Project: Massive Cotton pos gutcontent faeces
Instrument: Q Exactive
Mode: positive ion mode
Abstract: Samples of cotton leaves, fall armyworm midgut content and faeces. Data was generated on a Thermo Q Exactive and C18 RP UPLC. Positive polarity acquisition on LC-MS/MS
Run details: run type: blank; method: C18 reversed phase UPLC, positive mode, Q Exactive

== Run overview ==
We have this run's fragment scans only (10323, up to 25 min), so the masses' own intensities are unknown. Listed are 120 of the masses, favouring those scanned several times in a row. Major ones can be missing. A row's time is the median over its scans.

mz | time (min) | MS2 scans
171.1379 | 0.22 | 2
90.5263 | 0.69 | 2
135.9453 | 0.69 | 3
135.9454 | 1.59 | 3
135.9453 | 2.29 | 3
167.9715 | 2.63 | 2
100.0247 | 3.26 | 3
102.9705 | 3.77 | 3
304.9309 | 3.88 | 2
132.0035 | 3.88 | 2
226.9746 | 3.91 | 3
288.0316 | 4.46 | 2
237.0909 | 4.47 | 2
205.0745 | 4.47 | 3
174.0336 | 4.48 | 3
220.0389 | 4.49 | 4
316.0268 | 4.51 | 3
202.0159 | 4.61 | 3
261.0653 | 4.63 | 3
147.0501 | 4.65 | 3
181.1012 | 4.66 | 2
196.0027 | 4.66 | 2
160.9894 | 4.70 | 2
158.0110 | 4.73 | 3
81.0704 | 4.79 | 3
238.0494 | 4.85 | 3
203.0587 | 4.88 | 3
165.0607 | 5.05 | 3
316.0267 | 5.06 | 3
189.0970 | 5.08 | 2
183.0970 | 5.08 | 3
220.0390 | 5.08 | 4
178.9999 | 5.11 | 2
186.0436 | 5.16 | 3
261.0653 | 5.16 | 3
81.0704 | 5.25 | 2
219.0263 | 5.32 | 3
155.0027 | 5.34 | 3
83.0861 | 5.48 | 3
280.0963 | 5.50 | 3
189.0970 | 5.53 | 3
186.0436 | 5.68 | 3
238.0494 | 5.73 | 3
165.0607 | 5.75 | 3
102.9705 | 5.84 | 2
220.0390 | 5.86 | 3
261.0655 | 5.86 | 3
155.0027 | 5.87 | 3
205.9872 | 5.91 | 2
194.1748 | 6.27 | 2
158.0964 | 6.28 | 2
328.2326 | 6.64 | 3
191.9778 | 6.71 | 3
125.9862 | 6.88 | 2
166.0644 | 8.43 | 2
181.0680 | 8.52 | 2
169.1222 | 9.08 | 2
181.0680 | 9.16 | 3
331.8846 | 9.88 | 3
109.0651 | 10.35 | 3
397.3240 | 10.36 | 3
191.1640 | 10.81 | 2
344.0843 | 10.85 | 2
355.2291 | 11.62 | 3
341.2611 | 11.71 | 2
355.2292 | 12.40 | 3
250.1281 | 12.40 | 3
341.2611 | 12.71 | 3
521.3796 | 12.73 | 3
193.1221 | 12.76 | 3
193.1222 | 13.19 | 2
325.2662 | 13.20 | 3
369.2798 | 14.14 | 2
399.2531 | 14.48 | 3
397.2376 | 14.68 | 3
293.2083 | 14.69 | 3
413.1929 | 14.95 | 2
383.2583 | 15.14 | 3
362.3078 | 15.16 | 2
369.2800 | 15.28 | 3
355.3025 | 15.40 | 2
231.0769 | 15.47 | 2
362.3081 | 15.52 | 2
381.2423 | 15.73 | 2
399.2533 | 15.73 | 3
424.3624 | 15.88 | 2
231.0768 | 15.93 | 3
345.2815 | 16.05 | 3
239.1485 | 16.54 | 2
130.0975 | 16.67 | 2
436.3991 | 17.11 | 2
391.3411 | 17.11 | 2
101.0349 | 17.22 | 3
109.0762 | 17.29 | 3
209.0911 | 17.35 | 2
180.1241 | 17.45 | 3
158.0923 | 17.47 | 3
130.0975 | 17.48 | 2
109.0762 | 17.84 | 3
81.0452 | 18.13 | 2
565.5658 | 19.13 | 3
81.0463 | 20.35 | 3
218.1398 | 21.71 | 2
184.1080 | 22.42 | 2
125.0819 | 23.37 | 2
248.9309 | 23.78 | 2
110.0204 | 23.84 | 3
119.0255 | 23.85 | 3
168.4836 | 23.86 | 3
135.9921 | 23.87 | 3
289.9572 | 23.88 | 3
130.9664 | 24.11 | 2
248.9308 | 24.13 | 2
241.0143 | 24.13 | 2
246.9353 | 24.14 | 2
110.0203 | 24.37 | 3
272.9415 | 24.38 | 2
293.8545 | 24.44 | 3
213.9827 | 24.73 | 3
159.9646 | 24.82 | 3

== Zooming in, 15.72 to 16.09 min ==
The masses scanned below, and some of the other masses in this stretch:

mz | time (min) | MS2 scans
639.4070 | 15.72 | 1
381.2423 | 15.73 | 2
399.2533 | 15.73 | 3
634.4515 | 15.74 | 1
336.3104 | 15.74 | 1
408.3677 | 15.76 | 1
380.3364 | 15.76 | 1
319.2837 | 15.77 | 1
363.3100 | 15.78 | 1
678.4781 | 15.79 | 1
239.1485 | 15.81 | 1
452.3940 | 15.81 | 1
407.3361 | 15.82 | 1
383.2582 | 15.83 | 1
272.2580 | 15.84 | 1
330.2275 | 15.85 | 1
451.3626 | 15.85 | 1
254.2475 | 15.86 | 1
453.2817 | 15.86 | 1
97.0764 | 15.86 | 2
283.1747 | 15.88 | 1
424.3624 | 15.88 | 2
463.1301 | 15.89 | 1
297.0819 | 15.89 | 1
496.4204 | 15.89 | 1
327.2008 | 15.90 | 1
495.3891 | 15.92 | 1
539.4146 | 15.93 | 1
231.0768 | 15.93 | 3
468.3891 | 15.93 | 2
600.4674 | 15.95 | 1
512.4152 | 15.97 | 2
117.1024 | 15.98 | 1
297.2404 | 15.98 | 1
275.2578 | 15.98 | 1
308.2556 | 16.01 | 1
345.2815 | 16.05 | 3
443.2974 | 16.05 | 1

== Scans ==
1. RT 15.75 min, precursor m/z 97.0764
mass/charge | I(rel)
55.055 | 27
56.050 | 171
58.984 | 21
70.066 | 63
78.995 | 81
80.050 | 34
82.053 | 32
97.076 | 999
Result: Ion formula C5H9N2+; adduct and structure open.
Annotated peaks: 97.076 = precursor | 80.050 = C5H6N+ | 70.066 = C4H8N+ | 56.050 = C3H6N+ | 55.055 = C4H7+

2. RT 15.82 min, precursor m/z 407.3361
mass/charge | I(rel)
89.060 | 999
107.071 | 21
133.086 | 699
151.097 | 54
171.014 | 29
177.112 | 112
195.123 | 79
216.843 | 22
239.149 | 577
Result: [M+H]+ of Laureth-5 (C22H46O6); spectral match. CCCCCCCCCCCCOCCOCCOCCOCCOCCO Chain, branch and double-bond positions are not determined. Compound class: Organooxygen compounds.
Annotated peaks: 239.149 = C10H23O6+ | 195.123 = C8H19O5+ | 151.097 = C6H15O4+

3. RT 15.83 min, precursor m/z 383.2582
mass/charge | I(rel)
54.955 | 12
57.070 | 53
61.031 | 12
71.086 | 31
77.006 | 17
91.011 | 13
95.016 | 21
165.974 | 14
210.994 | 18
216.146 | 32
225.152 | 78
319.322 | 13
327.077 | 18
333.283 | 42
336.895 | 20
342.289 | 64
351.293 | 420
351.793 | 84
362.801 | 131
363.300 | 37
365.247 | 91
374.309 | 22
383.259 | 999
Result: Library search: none. No confident formula. Small ions: 71.086 C5H11+, 57.070 C4H9+.

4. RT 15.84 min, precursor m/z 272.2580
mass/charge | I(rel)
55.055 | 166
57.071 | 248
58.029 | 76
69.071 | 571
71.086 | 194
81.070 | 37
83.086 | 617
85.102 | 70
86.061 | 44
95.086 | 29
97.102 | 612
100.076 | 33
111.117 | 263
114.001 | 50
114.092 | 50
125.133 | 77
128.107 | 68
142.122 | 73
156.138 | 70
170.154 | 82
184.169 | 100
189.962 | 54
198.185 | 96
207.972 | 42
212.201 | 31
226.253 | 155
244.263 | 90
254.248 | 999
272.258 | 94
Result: Ion C16H34NO2+, likely [M+H]+ of C16H33NO2; structure open.
Annotated peaks: 272.258 = precursor | 254.248 = C16H32NO+ | 226.253 = C15H32N+ | 198.185 = C12H24NO+ | 184.169 = C11H22NO+ | 170.154 = C10H20NO+ | 156.138 = C9H18NO+ | 142.122 = C8H16NO+ | 128.107 = C7H14NO+ | 125.133 = C9H17+ | 114.092 = C6H12NO+ | 111.117 = C8H15+ | 97.102 = C7H13+ | 86.061 = C4H8NO+ | 85.102 = C6H13+ | 83.086 = C6H11+ | 71.086 = C5H11+ | 69.071 = C5H9+ | 58.029 = C2H4NO+ | 57.071 = C4H9+ | 55.055 = C4H7+

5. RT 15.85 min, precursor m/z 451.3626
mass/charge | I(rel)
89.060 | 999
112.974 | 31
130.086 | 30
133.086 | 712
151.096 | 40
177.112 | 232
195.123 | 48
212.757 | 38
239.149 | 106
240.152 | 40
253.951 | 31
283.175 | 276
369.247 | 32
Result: Ion C24H51O7+, likely [M+H]+ of C24H50O7; structure open. Class: Organooxygen compounds.
Chance of each structure for C24H50O7 [M+H]+: Hexaethylene glycol monododecyl ether, CCCCCCCCCCCCOCCOCCOCCOCCOCCOCCO: 0.28 | CCCCCCCCCCC(C)OCCOCCOCCOCCOCCOCCO (in silico): 0.06 | other: 0.66
Annotated peaks: 283.175 = C12H27O7+ | 239.149 = C10H23O6+ | 195.123 = C8H19O5+

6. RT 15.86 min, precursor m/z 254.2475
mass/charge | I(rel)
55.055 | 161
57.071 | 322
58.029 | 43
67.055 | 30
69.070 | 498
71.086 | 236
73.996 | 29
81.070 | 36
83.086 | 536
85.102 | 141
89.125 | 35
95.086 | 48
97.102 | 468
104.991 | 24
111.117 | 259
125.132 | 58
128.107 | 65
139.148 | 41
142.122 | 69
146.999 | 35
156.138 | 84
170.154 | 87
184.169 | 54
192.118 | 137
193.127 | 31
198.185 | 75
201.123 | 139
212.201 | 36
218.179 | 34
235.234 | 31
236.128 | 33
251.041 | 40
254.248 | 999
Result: Elutes with scan 4, and together they fit one molecule, C16H33NO2, as [M+H]+ there and [M+H-H2O]+ here. The ion is then C16H32NO+.
Annotated peaks: 254.248 = precursor | 212.201 = C13H26NO+ | 198.185 = C12H24NO+ | 170.154 = C10H20NO+ | 156.138 = C9H18NO+ | 142.122 = C8H16NO+ | 139.148 = C10H19+ | 128.107 = C7H14NO+ | 125.132 = C9H17+ | 111.117 = C8H15+ | 97.102 = C7H13+ | 95.086 = C7H11+ | 85.102 = C6H13+ | 83.086 = C6H11+ | 81.070 = C6H9+ | 71.086 = C5H11+ | 69.070 = C5H9+ | 67.055 = C5H7+ | 58.029 = C2H4NO+ | 57.071 = C4H9+ | 55.055 = C4H7+

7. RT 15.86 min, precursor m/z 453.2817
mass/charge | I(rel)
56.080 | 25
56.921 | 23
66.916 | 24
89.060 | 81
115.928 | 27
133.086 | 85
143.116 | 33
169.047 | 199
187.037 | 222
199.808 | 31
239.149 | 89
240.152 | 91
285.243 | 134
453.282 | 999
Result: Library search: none. Candidate ion formulas, none certain: C23H42NaO7+, score 0.47. Small ions: 133.086 C6H13O3+, 89.060 C4H9O2+.

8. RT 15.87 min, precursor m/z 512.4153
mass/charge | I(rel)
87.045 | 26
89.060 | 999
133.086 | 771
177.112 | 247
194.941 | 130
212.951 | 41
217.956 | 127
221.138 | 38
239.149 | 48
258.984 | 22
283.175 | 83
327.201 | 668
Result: Ion C26H58NO8+, likely [M+NH4]+ of C26H54O8; structure open. Class: Organooxygen compounds.
Annotated peaks: 327.201 = C14H31O8+ | 283.175 = C12H27O7+ | 177.112 = C8H17O4+ | 133.086 = C6H13O3+ | 89.060 = C4H9O2+

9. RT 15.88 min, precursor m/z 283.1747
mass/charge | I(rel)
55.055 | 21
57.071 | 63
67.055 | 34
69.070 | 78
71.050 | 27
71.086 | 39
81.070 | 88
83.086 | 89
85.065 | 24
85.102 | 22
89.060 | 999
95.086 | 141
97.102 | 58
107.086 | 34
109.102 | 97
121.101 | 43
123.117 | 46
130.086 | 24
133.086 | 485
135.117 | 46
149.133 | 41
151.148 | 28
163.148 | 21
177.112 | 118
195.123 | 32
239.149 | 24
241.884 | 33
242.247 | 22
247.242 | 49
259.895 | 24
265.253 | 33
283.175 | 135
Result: Formula C12H26O7, ion [M+H]+. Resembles Hexaethylene glycol (OCCOCCOCCOCCOCCOCCO) but not peak for peak; possibly an isomer. (Organic oxygen compounds / Organooxygen compounds).
Annotated peaks: 283.175 = precursor | 239.149 = C10H23O6+ | 195.123 = C8H19O5+ | 177.112 = C8H17O4+ | 133.086 = C6H13O3+ | 89.060 = C4H9O2+

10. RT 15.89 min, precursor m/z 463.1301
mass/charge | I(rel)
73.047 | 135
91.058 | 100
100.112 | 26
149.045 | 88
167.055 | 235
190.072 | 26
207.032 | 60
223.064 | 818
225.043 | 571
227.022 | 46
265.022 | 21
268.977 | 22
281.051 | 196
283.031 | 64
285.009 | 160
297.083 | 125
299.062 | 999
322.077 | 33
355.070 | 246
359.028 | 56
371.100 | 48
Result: [M+H-2H2O]+ of C23H25F3N2O5S; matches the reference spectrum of CC1CN(c2ccc(OC(F)(F)F)cc2)CC(C)N1S(=O)(=O)c1cccc2c1CC(C(=O)O)C2. Stereochemistry is not determined.
Annotated peaks: 355.070 = C19H10F3N2O2+ | 299.062 = C16H13NO3S+• | 281.051 = C16H11NO2S+• | 91.058 = C4H11S+

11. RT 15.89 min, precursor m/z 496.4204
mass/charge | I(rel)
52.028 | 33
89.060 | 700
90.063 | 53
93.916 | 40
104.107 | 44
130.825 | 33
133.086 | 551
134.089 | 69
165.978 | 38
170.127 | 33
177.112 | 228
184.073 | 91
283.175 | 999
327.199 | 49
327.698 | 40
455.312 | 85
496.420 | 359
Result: Ion C26H58NO7+, likely [M+NH4]+ of C26H54O7; structure open.
Annotated peaks: 496.420 = precursor | 283.175 = C12H27O7+

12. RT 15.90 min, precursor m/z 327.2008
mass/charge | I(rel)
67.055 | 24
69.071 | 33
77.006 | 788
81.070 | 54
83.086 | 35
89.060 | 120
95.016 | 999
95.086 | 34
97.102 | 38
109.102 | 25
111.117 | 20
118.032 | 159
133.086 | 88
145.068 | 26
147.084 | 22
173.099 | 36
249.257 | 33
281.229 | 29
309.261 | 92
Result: Ion formula C14H31O8+; adduct and structure open. Some main peaks are unassigned, so the spectrum may be mixed.

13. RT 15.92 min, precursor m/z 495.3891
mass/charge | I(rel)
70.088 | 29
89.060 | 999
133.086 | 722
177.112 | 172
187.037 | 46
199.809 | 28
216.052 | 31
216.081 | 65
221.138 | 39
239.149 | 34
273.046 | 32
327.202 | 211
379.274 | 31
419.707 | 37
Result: Appears at about the same time as scan 8, and the two masses fit one molecule, C26H54O8, as [M+NH4]+ there and [M+H]+ here. So this ion is probably C26H55O8+.
Chance of each structure for C26H54O8 [M+H]+: Dodecylheptaglycol, CCCCCCCCCCCCOCCOCCOCCOCCOCCOCCOCCO: 0.45 | CCCCCCCC(CCCC)OCCOCCOCCOCCOCCOCCOCCO: 0.04 | CCCCCCCCCCC(C)OCCOCCOCCOCCOCCOCCOCCO (in silico): 0.03 | other: 0.48
Annotated peaks: 327.202 = C14H31O8+ | 177.112 = C8H17O4+ | 133.086 = C6H13O3+ | 89.060 = C4H9O2+

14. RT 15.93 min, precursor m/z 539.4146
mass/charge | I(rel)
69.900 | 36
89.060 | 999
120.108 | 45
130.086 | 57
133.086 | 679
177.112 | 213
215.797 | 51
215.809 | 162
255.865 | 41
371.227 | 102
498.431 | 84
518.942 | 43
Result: [M+H]+ of C28H58O9; probably Octaethylene glycol monododecyl ether, CCCCCCCCCCCCOCCOCCOCCOCCOCCOCCOCCOCCO or a near isomer. Class: Organooxygen compounds.
Annotated peaks: 177.112 = C8H17O4+ | 133.086 = C6H13O3+ | 89.060 = C4H9O2+

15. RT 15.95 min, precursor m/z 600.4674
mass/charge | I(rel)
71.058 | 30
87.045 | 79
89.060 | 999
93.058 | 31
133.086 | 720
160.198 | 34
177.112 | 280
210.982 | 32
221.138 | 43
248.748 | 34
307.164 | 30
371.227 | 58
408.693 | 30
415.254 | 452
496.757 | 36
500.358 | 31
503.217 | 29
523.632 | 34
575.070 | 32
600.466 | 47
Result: [M+NH4]+ of C30H62O10; probably Polidocanol, CCCCCCCCCCCCOCCOCCOCCOCCOCCOCCOCCOCCOCCO or a near isomer. Class: Organooxygen compounds.
Annotated peaks: 600.466 = precursor | 415.254 = C18H39O10+ | 177.112 = C8H17O4+ | 133.086 = C6H13O3+ | 89.060 = C4H9O2+ | 87.045 = C4H7O2+

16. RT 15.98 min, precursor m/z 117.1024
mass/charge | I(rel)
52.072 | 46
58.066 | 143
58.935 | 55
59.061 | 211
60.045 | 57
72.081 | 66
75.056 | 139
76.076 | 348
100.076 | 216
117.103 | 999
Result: Ion formula C5H13N2O+; adduct and structure open.
Annotated peaks: 117.103 = precursor | 100.076 = C5H10NO+ | 76.076 = C3H10NO+ | 75.056 = C2H7N2O+ | 72.081 = C4H10N+ | 60.045 = C2H6NO+ | 59.061 = C2H7N2+ | 58.066 = C3H8N+

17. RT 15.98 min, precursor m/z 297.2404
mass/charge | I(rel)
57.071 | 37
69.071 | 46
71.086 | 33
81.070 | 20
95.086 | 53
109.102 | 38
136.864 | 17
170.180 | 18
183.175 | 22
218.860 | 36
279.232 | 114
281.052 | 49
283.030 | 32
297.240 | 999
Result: Ion C16H34NaO3+, likely [M+Na]+ of C16H34O3; structure open. Another ion of the same compound would help confirm this.
Annotated peaks: 297.240 = precursor | 279.232 = C16H32NaO2+ | 183.175 = C12H23O+ | 109.102 = C8H13+ | 95.086 = C7H11+ | 81.070 = C6H9+ | 71.086 = C5H11+ | 69.071 = C5H9+ | 57.071 = C4H9+

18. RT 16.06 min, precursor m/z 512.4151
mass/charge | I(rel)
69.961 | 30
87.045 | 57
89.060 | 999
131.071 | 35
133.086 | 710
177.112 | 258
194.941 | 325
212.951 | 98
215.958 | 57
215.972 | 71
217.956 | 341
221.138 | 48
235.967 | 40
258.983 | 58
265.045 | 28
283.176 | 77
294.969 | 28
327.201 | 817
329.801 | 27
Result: Ion C26H58NO8+, likely [M+NH4]+ of C26H54O8; structure open. Class: Organooxygen compounds.
Annotated peaks: 327.201 = C14H31O8+ | 283.176 = C12H27O7+ | 221.138 = C10H21O5+ | 177.112 = C8H17O4+ | 133.086 = C6H13O3+ | 89.060 = C4H9O2+ | 87.045 = C4H7O2+

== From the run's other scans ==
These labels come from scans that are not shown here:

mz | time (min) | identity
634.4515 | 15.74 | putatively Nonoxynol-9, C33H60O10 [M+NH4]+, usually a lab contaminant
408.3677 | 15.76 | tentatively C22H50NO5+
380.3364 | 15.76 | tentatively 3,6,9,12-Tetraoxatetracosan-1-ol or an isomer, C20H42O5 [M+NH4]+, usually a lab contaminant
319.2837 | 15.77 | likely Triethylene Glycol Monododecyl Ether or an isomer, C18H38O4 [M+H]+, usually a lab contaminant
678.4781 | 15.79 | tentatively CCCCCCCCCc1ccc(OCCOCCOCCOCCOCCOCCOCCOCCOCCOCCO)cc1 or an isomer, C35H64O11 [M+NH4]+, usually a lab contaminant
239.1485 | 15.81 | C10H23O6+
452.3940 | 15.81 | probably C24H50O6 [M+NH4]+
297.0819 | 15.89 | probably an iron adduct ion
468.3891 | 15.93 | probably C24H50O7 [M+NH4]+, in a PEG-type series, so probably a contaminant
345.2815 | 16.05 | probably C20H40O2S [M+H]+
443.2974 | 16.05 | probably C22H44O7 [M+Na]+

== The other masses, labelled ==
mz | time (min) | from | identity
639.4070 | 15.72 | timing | probably [M+Na]+ of the molecule that gives 634.4515 (putatively Nonoxynol-9), usually a lab contaminant
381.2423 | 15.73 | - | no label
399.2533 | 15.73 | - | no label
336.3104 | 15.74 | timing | probably [M+NH4]+ of the molecule that gives 319.2837 (likely Triethylene Glycol Monododecyl Ether or an isomer), usually a lab contaminant
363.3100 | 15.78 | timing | probably [M+H]+ of the molecule that gives 380.3364 (tentatively 3,6,9,12-Tetraoxatetracosan-1-ol or an isomer), usually a lab contaminant
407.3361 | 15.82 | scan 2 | putatively Laureth-5 or an isomer, C22H46O6 [M+H]+, usually a lab contaminant
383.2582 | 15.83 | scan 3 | no label
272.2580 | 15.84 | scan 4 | probably C16H33NO2 [M+H]+
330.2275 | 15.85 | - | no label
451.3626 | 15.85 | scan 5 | probably C24H50O7 [M+H]+, in a PEG-type series, so probably a contaminant
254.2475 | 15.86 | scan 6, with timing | probably [M+H-H2O]+ of the molecule that gives 272.2580 (C16H33NO2)
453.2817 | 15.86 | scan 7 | no label
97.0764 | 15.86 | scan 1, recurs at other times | C5H9N2+ (perhaps background, or a peak's tail)
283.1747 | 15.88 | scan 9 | tentatively Hexaethylene glycol or an isomer, C12H26O7 [M+H]+, usually a lab contaminant
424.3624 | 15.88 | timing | probably [M+NH4]+ of the molecule that gives 407.3361 (putatively Laureth-5 or an isomer), usually a lab contaminant
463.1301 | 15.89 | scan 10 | putatively CC1CN(c2ccc(OC(F)(F)F)cc2)CC(C)N1S(=O)(=O)c1cccc2c1CC(C(=O)O)C2, C23H25F3N2O5S [M+H-2H2O]+
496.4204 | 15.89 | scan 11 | probably C26H54O7 [M+NH4]+
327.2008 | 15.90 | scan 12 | probably C14H31O8+ (the spectrum may be mixed)
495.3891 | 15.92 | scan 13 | probably C26H54O8 [M+H]+, in a PEG-type series, so probably a contaminant
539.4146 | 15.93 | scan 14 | likely Octaethylene glycol monododecyl ether or an isomer, C28H58O9 [M+H]+, usually a lab contaminant
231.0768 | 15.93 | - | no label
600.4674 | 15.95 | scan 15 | likely Polidocanol or an isomer, C30H62O10 [M+NH4]+, usually a lab contaminant
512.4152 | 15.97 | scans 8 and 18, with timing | probably [M+NH4]+ of the molecule that gives 495.3891 (C26H54O8), in a PEG-type series, so probably a contaminant
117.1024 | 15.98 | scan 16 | C5H13N2O+
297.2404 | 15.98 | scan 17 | probably C16H34O3 [M+Na]+
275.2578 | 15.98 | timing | probably [M+H]+ of the molecule that gives 297.2404 (C16H34O3)
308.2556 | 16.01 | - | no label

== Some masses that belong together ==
- At 15.74 min, 2 masses probably come from one molecule, putatively Nonoxynol-9 (C33H60O10), usually a lab contaminant: 634.4515 [M+NH4]+ and 639.4070 [M+Na]+.
- At 15.76 min, 2 masses probably come from one molecule, tentatively 3,6,9,12-Tetraoxatetracosan-1-ol or an isomer (C20H42O5), usually a lab contaminant: 380.3364 [M+NH4]+ and 363.3100 [M+H]+.
- At 15.77 min, 2 masses probably come from one molecule, likely Triethylene Glycol Monododecyl Ether or an isomer (C18H38O4), usually a lab contaminant: 319.2837 [M+H]+ and 336.3104 [M+NH4]+.
- At 15.82 min, 2 masses probably come from one molecule, putatively Laureth-5 or an isomer (C22H46O6), usually a lab contaminant: 407.3361 [M+H]+ and 424.3624 [M+NH4]+.
- At 15.84 min, 2 masses probably come from one molecule, C16H33NO2: 272.2580 [M+H]+ and 254.2475 [M+H-H2O]+.
- At 15.92 min, 2 masses probably come from one molecule, C26H54O8, in a PEG-type series, so probably a contaminant: 495.3891 [M+H]+ and 512.4152 [M+NH4]+.
- At 15.98 min, 2 masses probably come from one molecule, C16H34O3: 297.2404 [M+Na]+ and 275.2578 [M+H]+.